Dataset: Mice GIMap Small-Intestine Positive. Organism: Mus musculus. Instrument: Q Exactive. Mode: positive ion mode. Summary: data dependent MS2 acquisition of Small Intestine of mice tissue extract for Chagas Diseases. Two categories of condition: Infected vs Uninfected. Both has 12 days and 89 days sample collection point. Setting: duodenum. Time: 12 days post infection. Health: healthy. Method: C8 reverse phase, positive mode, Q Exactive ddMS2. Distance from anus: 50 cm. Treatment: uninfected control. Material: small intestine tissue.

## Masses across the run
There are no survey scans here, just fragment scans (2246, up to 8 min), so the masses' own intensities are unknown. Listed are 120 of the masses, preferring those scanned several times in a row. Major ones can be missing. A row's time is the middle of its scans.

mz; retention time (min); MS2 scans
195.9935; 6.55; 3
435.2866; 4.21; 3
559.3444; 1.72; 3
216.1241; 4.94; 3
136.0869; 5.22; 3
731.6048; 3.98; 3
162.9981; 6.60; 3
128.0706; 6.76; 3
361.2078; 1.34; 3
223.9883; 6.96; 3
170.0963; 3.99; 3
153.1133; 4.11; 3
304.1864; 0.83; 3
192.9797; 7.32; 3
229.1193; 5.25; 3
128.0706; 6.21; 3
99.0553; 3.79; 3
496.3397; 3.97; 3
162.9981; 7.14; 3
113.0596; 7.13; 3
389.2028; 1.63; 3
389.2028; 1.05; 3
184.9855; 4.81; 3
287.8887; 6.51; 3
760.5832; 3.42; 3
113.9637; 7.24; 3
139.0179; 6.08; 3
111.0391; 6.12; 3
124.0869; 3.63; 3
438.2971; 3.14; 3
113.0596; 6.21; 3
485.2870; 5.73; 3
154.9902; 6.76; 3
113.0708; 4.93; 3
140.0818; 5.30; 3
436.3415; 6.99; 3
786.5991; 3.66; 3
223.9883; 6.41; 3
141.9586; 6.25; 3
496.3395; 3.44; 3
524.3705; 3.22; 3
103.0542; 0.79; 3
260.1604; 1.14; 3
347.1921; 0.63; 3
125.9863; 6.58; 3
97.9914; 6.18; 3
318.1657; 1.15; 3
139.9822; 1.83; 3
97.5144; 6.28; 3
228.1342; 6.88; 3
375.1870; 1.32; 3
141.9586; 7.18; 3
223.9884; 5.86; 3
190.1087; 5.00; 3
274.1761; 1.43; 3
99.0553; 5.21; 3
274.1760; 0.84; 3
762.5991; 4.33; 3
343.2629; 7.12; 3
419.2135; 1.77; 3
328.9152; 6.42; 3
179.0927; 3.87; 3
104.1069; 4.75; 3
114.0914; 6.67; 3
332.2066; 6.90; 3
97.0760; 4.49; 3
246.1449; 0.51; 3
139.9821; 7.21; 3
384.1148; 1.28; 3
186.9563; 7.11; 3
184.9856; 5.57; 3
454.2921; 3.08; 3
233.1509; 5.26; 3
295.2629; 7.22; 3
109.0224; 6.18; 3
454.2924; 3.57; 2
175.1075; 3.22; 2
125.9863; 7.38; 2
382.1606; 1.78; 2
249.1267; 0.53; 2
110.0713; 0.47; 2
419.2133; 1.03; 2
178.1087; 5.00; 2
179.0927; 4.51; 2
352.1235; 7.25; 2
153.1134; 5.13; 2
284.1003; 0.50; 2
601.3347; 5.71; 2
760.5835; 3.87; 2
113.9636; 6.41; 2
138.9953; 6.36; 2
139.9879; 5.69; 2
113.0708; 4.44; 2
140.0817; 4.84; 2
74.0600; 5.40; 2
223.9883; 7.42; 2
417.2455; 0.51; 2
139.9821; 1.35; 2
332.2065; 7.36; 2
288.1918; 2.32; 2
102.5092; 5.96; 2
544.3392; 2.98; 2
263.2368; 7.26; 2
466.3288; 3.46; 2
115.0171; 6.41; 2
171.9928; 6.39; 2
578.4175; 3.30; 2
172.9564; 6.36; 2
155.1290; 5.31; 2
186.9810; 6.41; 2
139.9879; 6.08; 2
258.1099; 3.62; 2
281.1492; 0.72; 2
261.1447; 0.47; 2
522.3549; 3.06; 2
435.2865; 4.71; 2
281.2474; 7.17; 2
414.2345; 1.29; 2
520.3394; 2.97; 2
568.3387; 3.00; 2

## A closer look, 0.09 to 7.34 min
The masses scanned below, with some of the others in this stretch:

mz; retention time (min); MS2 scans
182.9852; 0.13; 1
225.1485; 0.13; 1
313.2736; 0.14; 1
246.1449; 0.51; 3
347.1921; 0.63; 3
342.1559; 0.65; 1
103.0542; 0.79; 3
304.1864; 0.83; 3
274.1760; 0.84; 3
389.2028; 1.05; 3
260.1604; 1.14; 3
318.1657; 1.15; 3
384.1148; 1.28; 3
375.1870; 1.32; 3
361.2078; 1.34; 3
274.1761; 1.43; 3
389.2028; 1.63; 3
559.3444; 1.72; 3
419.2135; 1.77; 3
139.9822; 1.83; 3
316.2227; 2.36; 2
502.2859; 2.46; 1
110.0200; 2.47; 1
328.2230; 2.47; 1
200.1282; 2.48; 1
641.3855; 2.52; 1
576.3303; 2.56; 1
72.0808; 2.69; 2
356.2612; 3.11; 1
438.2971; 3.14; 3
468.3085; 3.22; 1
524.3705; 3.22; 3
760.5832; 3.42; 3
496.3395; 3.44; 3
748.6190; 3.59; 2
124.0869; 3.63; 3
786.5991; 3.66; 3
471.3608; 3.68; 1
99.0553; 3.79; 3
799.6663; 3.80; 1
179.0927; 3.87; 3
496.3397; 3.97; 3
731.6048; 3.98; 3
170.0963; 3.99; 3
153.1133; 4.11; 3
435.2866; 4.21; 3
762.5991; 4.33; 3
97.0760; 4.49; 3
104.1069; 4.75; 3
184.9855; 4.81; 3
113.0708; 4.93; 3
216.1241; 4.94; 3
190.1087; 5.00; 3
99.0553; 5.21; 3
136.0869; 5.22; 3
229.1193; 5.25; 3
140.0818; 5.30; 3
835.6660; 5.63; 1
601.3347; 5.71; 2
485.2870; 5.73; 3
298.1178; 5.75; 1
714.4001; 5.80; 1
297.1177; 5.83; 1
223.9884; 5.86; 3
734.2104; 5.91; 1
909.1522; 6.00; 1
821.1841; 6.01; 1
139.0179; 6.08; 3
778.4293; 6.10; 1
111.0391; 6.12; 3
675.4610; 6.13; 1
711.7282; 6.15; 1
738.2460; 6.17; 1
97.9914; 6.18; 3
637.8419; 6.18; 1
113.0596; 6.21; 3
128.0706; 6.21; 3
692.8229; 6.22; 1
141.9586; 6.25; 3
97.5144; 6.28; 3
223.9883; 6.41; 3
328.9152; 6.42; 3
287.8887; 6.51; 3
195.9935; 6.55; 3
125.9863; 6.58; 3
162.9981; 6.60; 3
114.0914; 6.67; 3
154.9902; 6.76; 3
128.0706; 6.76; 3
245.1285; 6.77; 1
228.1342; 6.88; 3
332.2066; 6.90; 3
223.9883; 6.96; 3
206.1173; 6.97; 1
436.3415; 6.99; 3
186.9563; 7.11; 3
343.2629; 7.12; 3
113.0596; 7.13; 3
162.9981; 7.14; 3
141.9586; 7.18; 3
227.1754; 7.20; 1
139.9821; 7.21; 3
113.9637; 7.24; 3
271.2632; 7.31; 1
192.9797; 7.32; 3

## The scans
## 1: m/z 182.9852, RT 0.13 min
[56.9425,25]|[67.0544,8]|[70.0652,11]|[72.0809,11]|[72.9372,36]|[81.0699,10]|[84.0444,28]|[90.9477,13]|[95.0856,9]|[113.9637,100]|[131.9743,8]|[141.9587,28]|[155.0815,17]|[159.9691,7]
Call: Reads as iron adduct ion (FeC5H7N2O2+). (p = 0.91)

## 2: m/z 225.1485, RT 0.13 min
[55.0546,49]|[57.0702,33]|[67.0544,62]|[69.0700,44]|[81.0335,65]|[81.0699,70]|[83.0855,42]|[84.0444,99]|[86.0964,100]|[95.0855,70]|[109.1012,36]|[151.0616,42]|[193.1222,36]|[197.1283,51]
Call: Mass differences fit CH4O to 193.1222. By mass alone: 109.1012 C8H13+, 95.0855 C7H11+, 86.0964 C5H12N+, 83.0855 C6H11+, 81.0699 C6H9+, 81.0335 C5H5O+, 69.0700 C5H9+, 67.0544 C5H7+, 57.0702 C4H9+, 55.0546 C4H7+. Possible markers: 86.0964 (leucine or isoleucine immonium).

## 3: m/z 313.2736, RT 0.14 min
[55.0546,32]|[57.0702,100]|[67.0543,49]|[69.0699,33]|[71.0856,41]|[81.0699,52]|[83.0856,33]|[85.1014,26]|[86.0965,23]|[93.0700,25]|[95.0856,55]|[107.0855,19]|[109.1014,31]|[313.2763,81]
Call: By mass alone: 109.1014 C8H13+, 107.0855 C8H11+, 95.0856 C7H11+, 93.0700 C7H9+, 86.0965 C5H12N+, 85.1014 C6H13+, 83.0856 C6H11+, 81.0699 C6H9+, 71.0856 C5H11+, 69.0699 C5H9+, 67.0543 C5H7+, 57.0702 C4H9+, 55.0546 C4H7+. Possible markers: 86.0965 (leucine or isoleucine immonium).

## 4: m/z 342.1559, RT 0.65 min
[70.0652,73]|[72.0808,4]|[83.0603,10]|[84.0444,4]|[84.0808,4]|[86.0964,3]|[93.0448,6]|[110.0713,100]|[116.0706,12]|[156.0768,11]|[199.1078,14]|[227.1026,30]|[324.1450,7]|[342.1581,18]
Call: Composition C17H20N5O3+; not identified further. (p = 1.00). Class: Carboxylic acids and derivatives.
Peak assignments: 342.1581 C17H20N5O3+ (precursor) | 324.1450 C17H18N5O2+ (loss of H2O) | 199.1078 C9H15N2O3+ | 156.0768 C6H10N3O2+ | 116.0706 C5H10NO2+ | 110.0713 C5H8N3+ | 93.0448 C5H5N2+ | 84.0808 C5H10N+ | 84.0444 C4H6NO+ | 83.0603 C4H7N2+ | 70.0652 C4H8N+

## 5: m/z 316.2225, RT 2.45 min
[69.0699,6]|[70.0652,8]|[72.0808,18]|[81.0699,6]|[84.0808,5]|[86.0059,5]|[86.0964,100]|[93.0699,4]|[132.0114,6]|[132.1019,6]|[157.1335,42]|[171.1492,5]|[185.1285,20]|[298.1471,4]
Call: Tentatively Ala-Leu-Ile, CCC(C)C(NC(=O)C(CC(C)C)NC(=O)C(C)N)C(=O)O or a related isomer (C15H29N3O4, [M+H]+). (p = 0.51).
Peak assignments: 185.1285 C9H17N2O2+ | 171.1492 C9H19N2O+ | 157.1335 C8H17N2O+ | 132.1019 C6H14NO2+ | 93.0699 C7H9+ | 86.0964 C5H12N+ | 84.0808 C5H10N+ | 81.0699 C6H9+ | 72.0808 C4H10N+ | 70.0652 C4H8N+ | 69.0699 C5H9+

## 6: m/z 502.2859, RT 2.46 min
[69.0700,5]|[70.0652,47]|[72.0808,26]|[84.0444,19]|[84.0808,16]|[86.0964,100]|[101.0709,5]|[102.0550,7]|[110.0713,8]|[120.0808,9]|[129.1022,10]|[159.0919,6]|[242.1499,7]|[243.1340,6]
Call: Tentative composition C22H40N5O8+. (p = 0.68).
Peak assignments: 243.1340 C11H19N2O4+ | 242.1499 C11H20N3O3+ | 159.0919 C10H11N2+ | 129.1022 C6H13N2O+ | 120.0808 C8H10N+ | 110.0713 C5H8N3+ | 102.0550 C4H8NO2+ | 101.0709 C4H9N2O+ | 86.0964 C5H12N+ | 84.0808 C5H10N+ | 84.0444 C4H6NO+ | 72.0808 C4H10N+ | 70.0652 C4H8N+ | 69.0700 C5H9+

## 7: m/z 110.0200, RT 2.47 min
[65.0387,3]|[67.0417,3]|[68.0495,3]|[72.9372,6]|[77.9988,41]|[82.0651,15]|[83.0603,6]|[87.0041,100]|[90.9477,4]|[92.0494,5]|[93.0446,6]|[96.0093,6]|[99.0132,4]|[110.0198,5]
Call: Unassigned.

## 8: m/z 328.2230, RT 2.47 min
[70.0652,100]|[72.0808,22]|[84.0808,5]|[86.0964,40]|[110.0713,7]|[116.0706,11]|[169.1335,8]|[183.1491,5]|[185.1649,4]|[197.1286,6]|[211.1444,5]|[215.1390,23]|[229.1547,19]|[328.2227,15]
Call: C16H30N3O4+; most likely C16H29N3O4 as [M+H]+. No structure assigned. (p = 0.98). Class: Carboxylic acids and derivatives.
Peak assignments: 328.2227 C16H30N3O4+ (precursor) | 229.1547 C11H21N2O3+ (loss of C5H9NO) | 215.1390 C10H19N2O3+ | 211.1444 C11H19N2O2+ | 197.1286 C10H17N2O2+ | 185.1649 C10H21N2O+ | 183.1491 C10H19N2O+ | 169.1335 C9H17N2O+ | 116.0706 C5H10NO2+ | 110.0713 C5H8N3+ | 86.0964 C5H12N+ | 84.0808 C5H10N+ | 72.0808 C4H10N+ | 70.0652 C4H8N+
Ranked candidates for C16H29N3O4 [M+H]+: Ile-Val-Pro, CCC(C)C(N)C(=O)NC(C(=O)N1CCCC1C(=O)O)C(C)C: 0.14 | Leu-Val-Pro, CC(C)CC(N)C(=O)NC(C(=O)N1CCCC1C(=O)O)C(C)C: 0.06 | Val-Ile-Pro, CCC(C)C(NC(=O)C(N)C(C)C)C(=O)N1CCCC1C(=O)O: 0.06 | other: 0.74

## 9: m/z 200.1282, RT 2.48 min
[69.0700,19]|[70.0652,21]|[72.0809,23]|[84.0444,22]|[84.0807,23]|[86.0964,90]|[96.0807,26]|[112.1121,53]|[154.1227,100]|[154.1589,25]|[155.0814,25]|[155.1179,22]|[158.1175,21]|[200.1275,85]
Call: C10H18NO3+; most likely C10H17NO3 as [M+H]+. No structure assigned. (p = 0.74). Class: Carboxylic acids and derivatives.
Peak assignments: 200.1275 C10H18NO3+ (precursor) | 158.1175 C8H16NO2+ (loss of C2H2O) | 154.1227 C9H16NO+ (loss of CH2O2) | 112.1121 C7H14N+ (loss of C3H4O3) | 96.0807 C6H10N+ | 86.0964 C5H12N+ | 84.0807 C5H10N+ | 84.0444 C4H6NO+ | 72.0809 C4H10N+ | 70.0652 C4H8N+ | 69.0700 C5H9+
Ranked candidates for C10H17NO3 [M+H]+: 3-methyl-2-[[(Z)-4-oxopent-2-en-2-yl]amino]butanoic acid, CC(=O)C=C(C)NC(C(=O)O)C(C)C: 0.45 | other: 0.55

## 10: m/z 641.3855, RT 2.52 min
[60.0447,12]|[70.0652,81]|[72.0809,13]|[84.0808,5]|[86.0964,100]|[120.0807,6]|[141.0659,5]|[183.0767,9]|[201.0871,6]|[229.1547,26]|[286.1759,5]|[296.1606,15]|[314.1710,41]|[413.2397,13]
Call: C30H53N6O9+; most likely C30H52N6O9 as [M+H]+. No structure assigned. (p = 0.80).
Peak assignments: 413.2397 C19H33N4O6+ | 314.1710 C14H24N3O5+ | 296.1606 C14H22N3O4+ | 286.1759 C13H24N3O4+ | 229.1547 C11H21N2O3+ | 201.0871 C8H13N2O4+ | 183.0767 C8H11N2O3+ | 141.0659 C6H9N2O2+ | 120.0807 C8H10N+ | 86.0964 C5H12N+ | 84.0808 C5H10N+ | 72.0809 C4H10N+ | 70.0652 C4H8N+ | 60.0447 C2H6NO+

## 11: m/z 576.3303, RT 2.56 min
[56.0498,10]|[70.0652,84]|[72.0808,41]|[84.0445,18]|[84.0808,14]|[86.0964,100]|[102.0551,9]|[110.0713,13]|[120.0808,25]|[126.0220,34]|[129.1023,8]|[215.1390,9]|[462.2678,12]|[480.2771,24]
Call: Tentative composition C28H51NO9P+. A better scan would help confirm this. (p = 0.66).
Peak assignments: 120.0808 C8H10N+ | 102.0551 C4H8NO2+ | 86.0964 C5H12N+ | 84.0808 C5H10N+ | 84.0445 C4H6NO+ | 72.0808 C4H10N+ | 70.0652 C4H8N+ | 56.0498 C3H6N+

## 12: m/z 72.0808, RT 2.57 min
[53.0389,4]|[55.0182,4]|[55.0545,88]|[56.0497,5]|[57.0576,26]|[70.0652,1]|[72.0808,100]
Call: Composition C4H10N+; not identified further. May be an in-source fragment. (p = 1.00).
Peak assignments: 72.0808 C4H10N+ (precursor) | 56.0497 C3H6N+ (loss of CH4) | 55.0545 C4H7+ (loss of NH3)

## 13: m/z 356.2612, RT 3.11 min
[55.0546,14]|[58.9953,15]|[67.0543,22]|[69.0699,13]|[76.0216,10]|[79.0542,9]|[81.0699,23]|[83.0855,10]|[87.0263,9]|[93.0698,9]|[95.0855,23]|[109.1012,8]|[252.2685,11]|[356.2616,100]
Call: Tentative composition C20H38NO2S+. (p = 0.67).
Peak assignments: 356.2616 C20H38NO2S+ (precursor) | 252.2685 C17H34N+ | 109.1012 C8H13+ | 95.0855 C7H11+ | 93.0698 C7H9+ | 87.0263 C4H7S+ | 83.0855 C6H11+ | 81.0699 C6H9+ | 79.0542 C6H7+ | 76.0216 C2H6NS+ | 69.0699 C5H9+ | 67.0543 C5H7+ | 58.9953 C2H3S+ | 55.0546 C4H7+
Ranked candidates for C20H37NO2S [M+H]+: CCCCCCCCC=CCCCCCCC1NC(C(=O)O)CS1 (in silico): 0.20 | other: 0.80

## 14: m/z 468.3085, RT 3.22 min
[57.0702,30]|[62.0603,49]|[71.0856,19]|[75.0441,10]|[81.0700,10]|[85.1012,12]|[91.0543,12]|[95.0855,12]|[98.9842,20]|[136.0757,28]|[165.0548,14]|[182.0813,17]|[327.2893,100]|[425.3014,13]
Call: Level 3: LPE 17:0 | C22H46NO7P | [M+H]+.
Peak assignments: 425.3014 C21H46O6P+ (loss of HNCO) | 327.2893 C20H39O3+ | 182.0813 C9H12NO3+ | 165.0548 C9H9O3+ | 136.0757 C8H10NO+ | 98.9842 H4O4P+ | 95.0855 C7H11+ | 91.0543 C7H7+ | 85.1012 C6H13+ | 81.0700 C6H9+ | 75.0441 C3H7O2+ | 71.0856 C5H11+ | 62.0603 C2H8NO+ | 57.0702 C4H9+

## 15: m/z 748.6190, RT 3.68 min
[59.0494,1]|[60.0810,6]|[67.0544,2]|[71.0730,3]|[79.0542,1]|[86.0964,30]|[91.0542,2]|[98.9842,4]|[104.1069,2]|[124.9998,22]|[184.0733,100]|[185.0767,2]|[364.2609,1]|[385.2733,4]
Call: [M+H]+ of PC O-34:0, C42H86NO7P (rule-based lipid annotation).
Peak assignments: 385.2733 C25H37O3+ | 184.0733 C5H15NO4P+ | 124.9998 C2H6O4P+ | 86.0964 C5H12N+ | 60.0810 C3H10N+

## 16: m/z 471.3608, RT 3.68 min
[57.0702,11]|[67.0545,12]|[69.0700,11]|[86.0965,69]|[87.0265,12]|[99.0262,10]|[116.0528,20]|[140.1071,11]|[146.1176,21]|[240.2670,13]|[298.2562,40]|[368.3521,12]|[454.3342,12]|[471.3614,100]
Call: Tentative composition C26H51N2O3S+. (p = 0.66).
Peak assignments: 471.3614 C26H51N2O3S+ (precursor) | 454.3342 C26H48NO3S+ (loss of NH3) | 368.3521 C23H46NO2+ | 298.2562 C18H36NS+ | 146.1176 C7H16NO2+ | 140.1071 C8H14NO+ | 116.0528 C5H10NS+ | 99.0262 C5H7S+ | 87.0265 C4H7S+ | 86.0965 C5H12N+ | 69.0700 C5H9+ | 67.0545 C5H7+ | 57.0702 C4H9+

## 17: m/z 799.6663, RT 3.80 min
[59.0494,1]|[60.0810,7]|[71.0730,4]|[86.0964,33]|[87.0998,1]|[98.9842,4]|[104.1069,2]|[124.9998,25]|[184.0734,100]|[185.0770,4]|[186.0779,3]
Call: Level 3: SM 41:2;O2 | C46H91N2O6P | [M+H]+.
Peak assignments: 184.0734 C5H15NO4P+ | 124.9998 C2H6O4P+ | 98.9842 H4O4P+ | 86.0964 C5H12N+ | 60.0810 C3H10N+

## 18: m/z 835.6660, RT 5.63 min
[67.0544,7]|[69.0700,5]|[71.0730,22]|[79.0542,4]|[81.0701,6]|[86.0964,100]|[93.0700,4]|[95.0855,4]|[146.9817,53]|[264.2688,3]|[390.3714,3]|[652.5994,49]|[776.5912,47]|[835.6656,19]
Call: Lipid SM 42:2;O2 (C47H93N2O6P, [M+Na]+); chains and positions are not fixed. (p = 0.92).
Peak assignments: 835.6656 C47H93N2NaO6P+ (precursor) | 776.5912 C44H84NNaO6P+ (loss of C3H9N) | 652.5994 C42H79NNaO2+ | 146.9817 C2H5NaO4P+ | 95.0855 C7H11+ | 86.0964 C5H12N+ | 81.0701 C6H9+ | 69.0700 C5H9+ | 67.0544 C5H7+

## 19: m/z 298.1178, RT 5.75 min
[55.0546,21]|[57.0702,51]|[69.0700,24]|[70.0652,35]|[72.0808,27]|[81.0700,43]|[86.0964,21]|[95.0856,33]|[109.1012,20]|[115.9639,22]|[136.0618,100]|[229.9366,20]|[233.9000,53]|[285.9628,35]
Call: By mass alone: 136.0618 C5H6N5+, 109.1012 C8H13+, 95.0856 C7H11+, 86.0964 C5H12N+, 81.0700 C6H9+, 72.0808 C4H10N+, 70.0652 C4H8N+, 69.0700 C5H9+, 57.0702 C4H9+, 55.0546 C4H7+. Possible markers: 136.0618 (protonated adenine), 86.0964 (leucine or isoleucine immonium), 70.0652 (proline immonium).

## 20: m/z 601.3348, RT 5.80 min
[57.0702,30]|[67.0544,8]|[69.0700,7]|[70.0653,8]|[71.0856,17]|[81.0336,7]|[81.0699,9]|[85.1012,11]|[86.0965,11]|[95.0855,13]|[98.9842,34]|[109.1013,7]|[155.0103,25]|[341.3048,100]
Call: By mass alone: 109.1013 C8H13+, 95.0855 C7H11+, 86.0965 C5H12N+, 85.1012 C6H13+, 81.0699 C6H9+, 81.0336 C5H5O+, 71.0856 C5H11+, 70.0653 C4H8N+, 69.0700 C5H9+, 67.0544 C5H7+, 57.0702 C4H9+.

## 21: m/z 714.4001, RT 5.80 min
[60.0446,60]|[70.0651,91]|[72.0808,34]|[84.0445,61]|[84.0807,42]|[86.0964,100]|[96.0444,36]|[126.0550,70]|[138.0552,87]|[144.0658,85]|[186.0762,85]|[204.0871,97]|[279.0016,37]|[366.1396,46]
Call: Ranked ion formulas (unconfirmed): C43H56NO8+, score 0.43. By mass alone: 144.0658 C6H10NO3+, 138.0552 C7H8NO2+, 126.0550 C6H8NO2+, 96.0444 C5H6NO+, 86.0964 C5H12N+, 84.0807 C5H10N+, 84.0445 C4H6NO+, 72.0808 C4H10N+, 70.0651 C4H8N+, 60.0446 C2H6NO+. Possible markers: 86.0964 (leucine or isoleucine immonium), 84.0807 (lysine or pipecolate immonium), 84.0445 (glutamate or glutamine fragment).

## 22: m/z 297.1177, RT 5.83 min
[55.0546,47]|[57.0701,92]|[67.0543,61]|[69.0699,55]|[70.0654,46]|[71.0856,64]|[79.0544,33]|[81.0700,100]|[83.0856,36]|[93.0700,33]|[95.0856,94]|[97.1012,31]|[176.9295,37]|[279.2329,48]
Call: By mass alone: 97.1012 C7H13+, 95.0856 C7H11+, 93.0700 C7H9+, 83.0856 C6H11+, 81.0700 C6H9+, 79.0544 C6H7+, 71.0856 C5H11+, 70.0654 C4H8N+, 69.0699 C5H9+, 67.0543 C5H7+, 57.0701 C4H9+, 55.0546 C4H7+. Possible markers: 70.0654 (proline immonium).

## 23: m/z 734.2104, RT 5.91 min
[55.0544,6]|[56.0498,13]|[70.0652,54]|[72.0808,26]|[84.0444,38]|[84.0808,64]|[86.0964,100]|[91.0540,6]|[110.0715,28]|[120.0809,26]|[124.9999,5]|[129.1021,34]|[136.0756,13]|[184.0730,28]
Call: By mass alone: 136.0756 C8H10NO+, 129.1021 C6H13N2O+, 120.0809 C8H10N+, 110.0715 C5H8N3+, 91.0540 C7H7+, 86.0964 C5H12N+, 84.0808 C5H10N+, 84.0444 C4H6NO+, 72.0808 C4H10N+, 70.0652 C4H8N+, 56.0498 C3H6N+, 55.0544 C4H7+. Possible markers: 120.0809 (phenylalanine immonium), 110.0715 (histidine immonium), 84.0808 (lysine or pipecolate immonium).

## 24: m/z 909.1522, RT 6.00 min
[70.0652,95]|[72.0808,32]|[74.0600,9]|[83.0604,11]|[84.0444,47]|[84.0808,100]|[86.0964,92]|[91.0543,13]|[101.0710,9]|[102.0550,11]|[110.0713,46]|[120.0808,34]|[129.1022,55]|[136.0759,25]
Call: By mass alone: 136.0759 C8H10NO+, 129.1022 C6H13N2O+, 120.0808 C8H10N+, 110.0713 C5H8N3+, 102.0550 C4H8NO2+, 101.0710 C4H9N2O+, 91.0543 C7H7+, 86.0964 C5H12N+, 84.0808 C5H10N+, 84.0444 C4H6NO+, 83.0604 C4H7N2+, 74.0600 C3H8NO+, 72.0808 C4H10N+, 70.0652 C4H8N+. Possible markers: 136.0759 (tyrosine immonium), 120.0808 (phenylalanine immonium), 110.0713 (histidine immonium).

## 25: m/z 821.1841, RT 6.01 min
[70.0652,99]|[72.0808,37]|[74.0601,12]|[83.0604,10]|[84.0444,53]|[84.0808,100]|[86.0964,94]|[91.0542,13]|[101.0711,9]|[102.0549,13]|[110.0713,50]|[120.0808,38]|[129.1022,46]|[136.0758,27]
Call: By mass alone: 136.0758 C8H10NO+, 129.1022 C6H13N2O+, 120.0808 C8H10N+, 110.0713 C5H8N3+, 102.0549 C4H8NO2+, 101.0711 C4H9N2O+, 91.0542 C7H7+, 86.0964 C5H12N+, 84.0808 C5H10N+, 84.0444 C4H6NO+, 83.0604 C4H7N2+, 74.0601 C3H8NO+, 72.0808 C4H10N+, 70.0652 C4H8N+. Possible markers: 136.0758 (tyrosine immonium), 120.0808 (phenylalanine immonium), 110.0713 (histidine immonium).

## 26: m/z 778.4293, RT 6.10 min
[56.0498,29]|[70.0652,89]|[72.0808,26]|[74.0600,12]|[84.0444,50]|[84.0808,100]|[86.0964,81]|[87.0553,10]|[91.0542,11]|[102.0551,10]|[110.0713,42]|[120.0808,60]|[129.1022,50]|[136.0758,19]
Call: By mass alone: 136.0758 C8H10NO+, 129.1022 C6H13N2O+, 120.0808 C8H10N+, 110.0713 C5H8N3+, 102.0551 C4H8NO2+, 91.0542 C7H7+, 87.0553 C3H7N2O+, 86.0964 C5H12N+, 84.0808 C5H10N+, 84.0444 C4H6NO+, 74.0600 C3H8NO+, 72.0808 C4H10N+, 70.0652 C4H8N+, 56.0498 C3H6N+. Possible markers: 136.0758 (tyrosine immonium), 120.0808 (phenylalanine immonium), 110.0713 (histidine immonium).

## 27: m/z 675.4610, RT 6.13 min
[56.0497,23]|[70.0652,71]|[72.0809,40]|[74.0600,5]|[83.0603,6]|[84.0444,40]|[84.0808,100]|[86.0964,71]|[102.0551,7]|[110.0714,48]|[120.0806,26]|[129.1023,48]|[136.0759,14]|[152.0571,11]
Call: By mass alone: 136.0759 C8H10NO+, 129.1023 C6H13N2O+, 120.0806 C8H10N+, 110.0714 C5H8N3+, 102.0551 C4H8NO2+, 86.0964 C5H12N+, 84.0808 C5H10N+, 84.0444 C4H6NO+, 83.0603 C4H7N2+, 74.0600 C3H8NO+, 72.0809 C4H10N+, 70.0652 C4H8N+, 56.0497 C3H6N+. Possible markers: 120.0806 (phenylalanine immonium), 110.0714 (histidine immonium), 86.0964 (leucine or isoleucine immonium).

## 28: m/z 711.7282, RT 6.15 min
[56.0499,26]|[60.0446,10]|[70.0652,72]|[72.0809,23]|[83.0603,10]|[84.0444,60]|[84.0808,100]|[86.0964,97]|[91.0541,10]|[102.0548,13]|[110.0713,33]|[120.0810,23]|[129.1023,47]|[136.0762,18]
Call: By mass alone: 136.0762 C8H10NO+, 129.1023 C6H13N2O+, 120.0810 C8H10N+, 110.0713 C5H8N3+, 102.0548 C4H8NO2+, 91.0541 C7H7+, 86.0964 C5H12N+, 84.0808 C5H10N+, 84.0444 C4H6NO+, 83.0603 C4H7N2+, 72.0809 C4H10N+, 70.0652 C4H8N+, 60.0446 C2H6NO+, 56.0499 C3H6N+. Possible markers: 136.0762 (tyrosine immonium), 120.0810 (phenylalanine immonium), 110.0713 (histidine immonium).

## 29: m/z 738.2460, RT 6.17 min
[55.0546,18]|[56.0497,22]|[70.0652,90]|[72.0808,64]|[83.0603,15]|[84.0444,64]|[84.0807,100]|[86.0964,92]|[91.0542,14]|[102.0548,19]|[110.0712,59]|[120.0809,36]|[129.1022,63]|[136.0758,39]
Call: By mass alone: 136.0758 C8H10NO+, 129.1022 C6H13N2O+, 120.0809 C8H10N+, 110.0712 C5H8N3+, 102.0548 C4H8NO2+, 91.0542 C7H7+, 86.0964 C5H12N+, 84.0807 C5H10N+, 84.0444 C4H6NO+, 83.0603 C4H7N2+, 72.0808 C4H10N+, 70.0652 C4H8N+, 56.0497 C3H6N+, 55.0546 C4H7+. Possible markers: 136.0758 (tyrosine immonium), 120.0809 (phenylalanine immonium), 110.0712 (histidine immonium).

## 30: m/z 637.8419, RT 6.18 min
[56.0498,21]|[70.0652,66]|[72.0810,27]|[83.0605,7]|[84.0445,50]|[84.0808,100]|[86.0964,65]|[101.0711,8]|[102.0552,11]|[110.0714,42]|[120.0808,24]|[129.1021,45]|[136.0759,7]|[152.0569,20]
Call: By mass alone: 136.0759 C8H10NO+, 129.1021 C6H13N2O+, 120.0808 C8H10N+, 110.0714 C5H8N3+, 102.0552 C4H8NO2+, 101.0711 C4H9N2O+, 86.0964 C5H12N+, 84.0808 C5H10N+, 84.0445 C4H6NO+, 83.0605 C4H7N2+, 72.0810 C4H10N+, 70.0652 C4H8N+, 56.0498 C3H6N+. Possible markers: 120.0808 (phenylalanine immonium), 110.0714 (histidine immonium), 86.0964 (leucine or isoleucine immonium).

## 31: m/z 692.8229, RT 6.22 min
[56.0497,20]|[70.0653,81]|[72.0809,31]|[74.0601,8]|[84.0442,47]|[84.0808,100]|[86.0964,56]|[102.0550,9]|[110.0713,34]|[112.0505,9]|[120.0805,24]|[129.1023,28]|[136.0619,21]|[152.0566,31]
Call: By mass alone: 136.0619 C5H6N5+, 129.1023 C6H13N2O+, 120.0805 C8H10N+, 112.0505 C4H6N3O+, 110.0713 C5H8N3+, 102.0550 C4H8NO2+, 86.0964 C5H12N+, 84.0808 C5H10N+, 84.0442 C4H6NO+, 74.0601 C3H8NO+, 72.0809 C4H10N+, 70.0653 C4H8N+, 56.0497 C3H6N+. Possible markers: 136.0619 (protonated adenine), 120.0805 (phenylalanine immonium), 110.0713 (histidine immonium).

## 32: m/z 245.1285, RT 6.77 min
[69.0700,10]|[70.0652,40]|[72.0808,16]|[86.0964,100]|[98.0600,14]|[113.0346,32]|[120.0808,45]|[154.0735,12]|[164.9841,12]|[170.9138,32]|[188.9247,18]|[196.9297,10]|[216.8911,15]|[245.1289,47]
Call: Composition C14H17N2O2+; not identified further. (p = 0.97). Class: Carboxylic acids and derivatives.
Peak assignments: 245.1289 C14H17N2O2+ (precursor) | 154.0735 C7H10N2O2+• | 120.0808 C8H10N+ | 113.0346 C4H5N2O2+ | 98.0600 C5H8NO+ | 86.0964 C5H12N+ | 72.0808 C4H10N+ | 70.0652 C4H8N+ | 69.0700 C5H9+
Ranked candidates for C14H16N2O2 [M+H]+: cyclo(L-Phe-D-Pro), O=C1NC(Cc2ccccc2)C(=O)N2CCCC12: 0.22 | other: 0.78

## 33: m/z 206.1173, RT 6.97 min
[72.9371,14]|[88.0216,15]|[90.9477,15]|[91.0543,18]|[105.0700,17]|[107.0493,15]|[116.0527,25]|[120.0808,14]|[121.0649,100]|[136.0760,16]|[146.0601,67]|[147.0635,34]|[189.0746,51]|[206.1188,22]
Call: C12H16NO2+; most likely C12H15NO2 as [M+H]+. No structure assigned. (p = 0.77).
Peak assignments: 206.1188 C12H16NO2+ (precursor) | 146.0601 C9H8NO+ (loss of C3H8O) | 136.0760 C8H10NO+ (loss of C4H6O) | 121.0649 C8H9O+ (loss of C4H7NO) | 120.0808 C8H10N+ (loss of C4H6O2) | 107.0493 C7H7O+ (loss of C5H9NO) | 105.0700 C8H9+ | 91.0543 C7H7+

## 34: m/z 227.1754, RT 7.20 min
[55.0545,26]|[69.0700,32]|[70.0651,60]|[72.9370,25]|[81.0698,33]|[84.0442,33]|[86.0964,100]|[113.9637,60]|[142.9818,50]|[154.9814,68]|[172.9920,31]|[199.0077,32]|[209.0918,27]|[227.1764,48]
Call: Composition C12H23N2O2+; not identified further. This ion alone may not settle the call. (p = 0.96).
Peak assignments: 227.1764 C12H23N2O2+ (precursor) | 86.0964 C5H12N+ | 84.0442 C4H6NO+ | 81.0698 C6H9+ | 70.0651 C4H8N+ | 69.0700 C5H9+ | 55.0545 C4H7+

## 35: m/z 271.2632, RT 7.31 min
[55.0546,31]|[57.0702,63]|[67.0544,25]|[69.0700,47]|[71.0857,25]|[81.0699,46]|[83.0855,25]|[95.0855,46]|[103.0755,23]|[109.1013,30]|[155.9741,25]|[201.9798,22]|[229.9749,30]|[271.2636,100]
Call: By mass alone: 103.0755 C5H11O2+, 83.0855 C6H11+, 71.0857 C5H11+, 69.0700 C5H9+, 67.0544 C5H7+, 57.0702 C4H9+, 55.0546 C4H7+.

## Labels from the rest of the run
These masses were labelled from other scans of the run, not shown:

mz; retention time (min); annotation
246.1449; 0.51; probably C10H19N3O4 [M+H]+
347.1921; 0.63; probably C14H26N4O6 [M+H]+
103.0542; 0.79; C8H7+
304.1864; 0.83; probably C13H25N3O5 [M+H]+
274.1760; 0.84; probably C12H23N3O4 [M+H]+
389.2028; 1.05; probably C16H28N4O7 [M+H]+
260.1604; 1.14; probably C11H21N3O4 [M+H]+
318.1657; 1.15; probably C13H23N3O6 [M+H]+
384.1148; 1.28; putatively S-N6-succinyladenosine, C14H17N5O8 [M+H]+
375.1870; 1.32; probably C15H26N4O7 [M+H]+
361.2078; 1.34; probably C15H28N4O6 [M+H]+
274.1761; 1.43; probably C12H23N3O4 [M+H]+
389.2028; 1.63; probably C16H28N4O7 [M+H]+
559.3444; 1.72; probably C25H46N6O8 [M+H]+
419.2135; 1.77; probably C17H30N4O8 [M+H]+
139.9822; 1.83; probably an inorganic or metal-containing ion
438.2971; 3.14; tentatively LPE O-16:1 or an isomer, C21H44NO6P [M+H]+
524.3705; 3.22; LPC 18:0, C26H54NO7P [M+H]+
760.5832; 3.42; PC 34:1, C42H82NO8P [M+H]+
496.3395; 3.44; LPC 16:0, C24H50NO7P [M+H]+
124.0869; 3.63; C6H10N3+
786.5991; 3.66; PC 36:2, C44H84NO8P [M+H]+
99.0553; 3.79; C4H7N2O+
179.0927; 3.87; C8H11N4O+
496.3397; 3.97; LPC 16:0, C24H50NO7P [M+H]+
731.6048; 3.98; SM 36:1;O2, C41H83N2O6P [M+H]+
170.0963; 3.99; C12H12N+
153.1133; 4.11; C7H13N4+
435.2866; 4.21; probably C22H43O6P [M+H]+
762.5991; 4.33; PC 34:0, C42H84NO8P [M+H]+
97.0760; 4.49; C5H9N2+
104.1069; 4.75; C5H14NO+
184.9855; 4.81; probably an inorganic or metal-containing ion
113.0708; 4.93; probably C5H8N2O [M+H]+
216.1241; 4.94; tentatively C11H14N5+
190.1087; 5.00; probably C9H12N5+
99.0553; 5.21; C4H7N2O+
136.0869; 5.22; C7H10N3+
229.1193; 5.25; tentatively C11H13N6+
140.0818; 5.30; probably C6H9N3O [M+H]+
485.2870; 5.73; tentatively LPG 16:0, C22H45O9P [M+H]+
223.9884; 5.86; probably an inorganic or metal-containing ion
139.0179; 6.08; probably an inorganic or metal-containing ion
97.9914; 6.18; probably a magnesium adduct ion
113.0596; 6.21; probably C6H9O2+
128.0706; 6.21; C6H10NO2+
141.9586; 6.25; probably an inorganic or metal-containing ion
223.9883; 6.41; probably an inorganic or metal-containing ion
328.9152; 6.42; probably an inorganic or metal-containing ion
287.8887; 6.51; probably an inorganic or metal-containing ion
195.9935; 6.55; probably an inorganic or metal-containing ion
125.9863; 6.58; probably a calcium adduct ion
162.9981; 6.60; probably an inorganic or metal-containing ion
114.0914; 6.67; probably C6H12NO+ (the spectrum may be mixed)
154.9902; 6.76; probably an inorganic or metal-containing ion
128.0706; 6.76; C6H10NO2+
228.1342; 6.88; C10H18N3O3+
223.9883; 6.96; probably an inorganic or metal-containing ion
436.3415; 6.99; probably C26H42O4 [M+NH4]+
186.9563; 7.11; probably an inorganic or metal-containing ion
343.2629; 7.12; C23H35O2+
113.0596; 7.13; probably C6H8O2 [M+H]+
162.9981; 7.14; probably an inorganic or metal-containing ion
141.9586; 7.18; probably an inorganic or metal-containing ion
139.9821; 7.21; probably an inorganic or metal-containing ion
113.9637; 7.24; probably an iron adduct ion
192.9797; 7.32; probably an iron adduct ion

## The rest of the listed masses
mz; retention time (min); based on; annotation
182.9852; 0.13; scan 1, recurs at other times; probably an iron adduct ion (perhaps background, or a peak's tail)
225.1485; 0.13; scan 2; no label
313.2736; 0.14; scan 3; no label
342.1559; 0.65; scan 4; C17H20N5O3+
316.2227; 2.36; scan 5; tentatively Ala-Leu-Ile or an isomer, C15H29N3O4 [M+H]+
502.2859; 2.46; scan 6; tentatively C22H40N5O8+
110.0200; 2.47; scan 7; no label
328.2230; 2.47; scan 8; probably C16H29N3O4 [M+H]+
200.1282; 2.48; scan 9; probably C10H17NO3 [M+H]+
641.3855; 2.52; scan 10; probably C30H52N6O9 [M+H]+
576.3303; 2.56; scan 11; tentatively C28H51NO9P+
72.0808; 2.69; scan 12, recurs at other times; C4H10N+ (perhaps background, or a peak's tail)
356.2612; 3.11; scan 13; tentatively C20H38NO2S+
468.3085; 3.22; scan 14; LPE 17:0, C22H46NO7P [M+H]+
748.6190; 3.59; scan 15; PC O-34:0, C42H86NO7P [M+H]+
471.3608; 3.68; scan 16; tentatively C26H51N2O3S+
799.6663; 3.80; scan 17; SM 41:2;O2, C46H91N2O6P [M+H]+
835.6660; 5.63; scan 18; SM 42:2;O2, C47H93N2O6P [M+Na]+
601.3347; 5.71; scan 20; no label
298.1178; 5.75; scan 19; no label
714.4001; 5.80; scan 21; no label
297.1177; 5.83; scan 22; no label
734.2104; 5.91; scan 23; no label
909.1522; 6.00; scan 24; no label
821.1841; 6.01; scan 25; no label
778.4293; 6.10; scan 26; no label
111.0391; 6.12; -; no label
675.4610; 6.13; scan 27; no label
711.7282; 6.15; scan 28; no label
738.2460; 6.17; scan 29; no label
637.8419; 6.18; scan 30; no label
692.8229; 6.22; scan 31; no label
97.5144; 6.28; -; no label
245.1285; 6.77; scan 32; C14H17N2O2+
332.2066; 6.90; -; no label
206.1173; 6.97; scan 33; probably C12H15NO2 [M+H]+
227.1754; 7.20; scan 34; probably C12H23N2O2+
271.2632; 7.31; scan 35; no label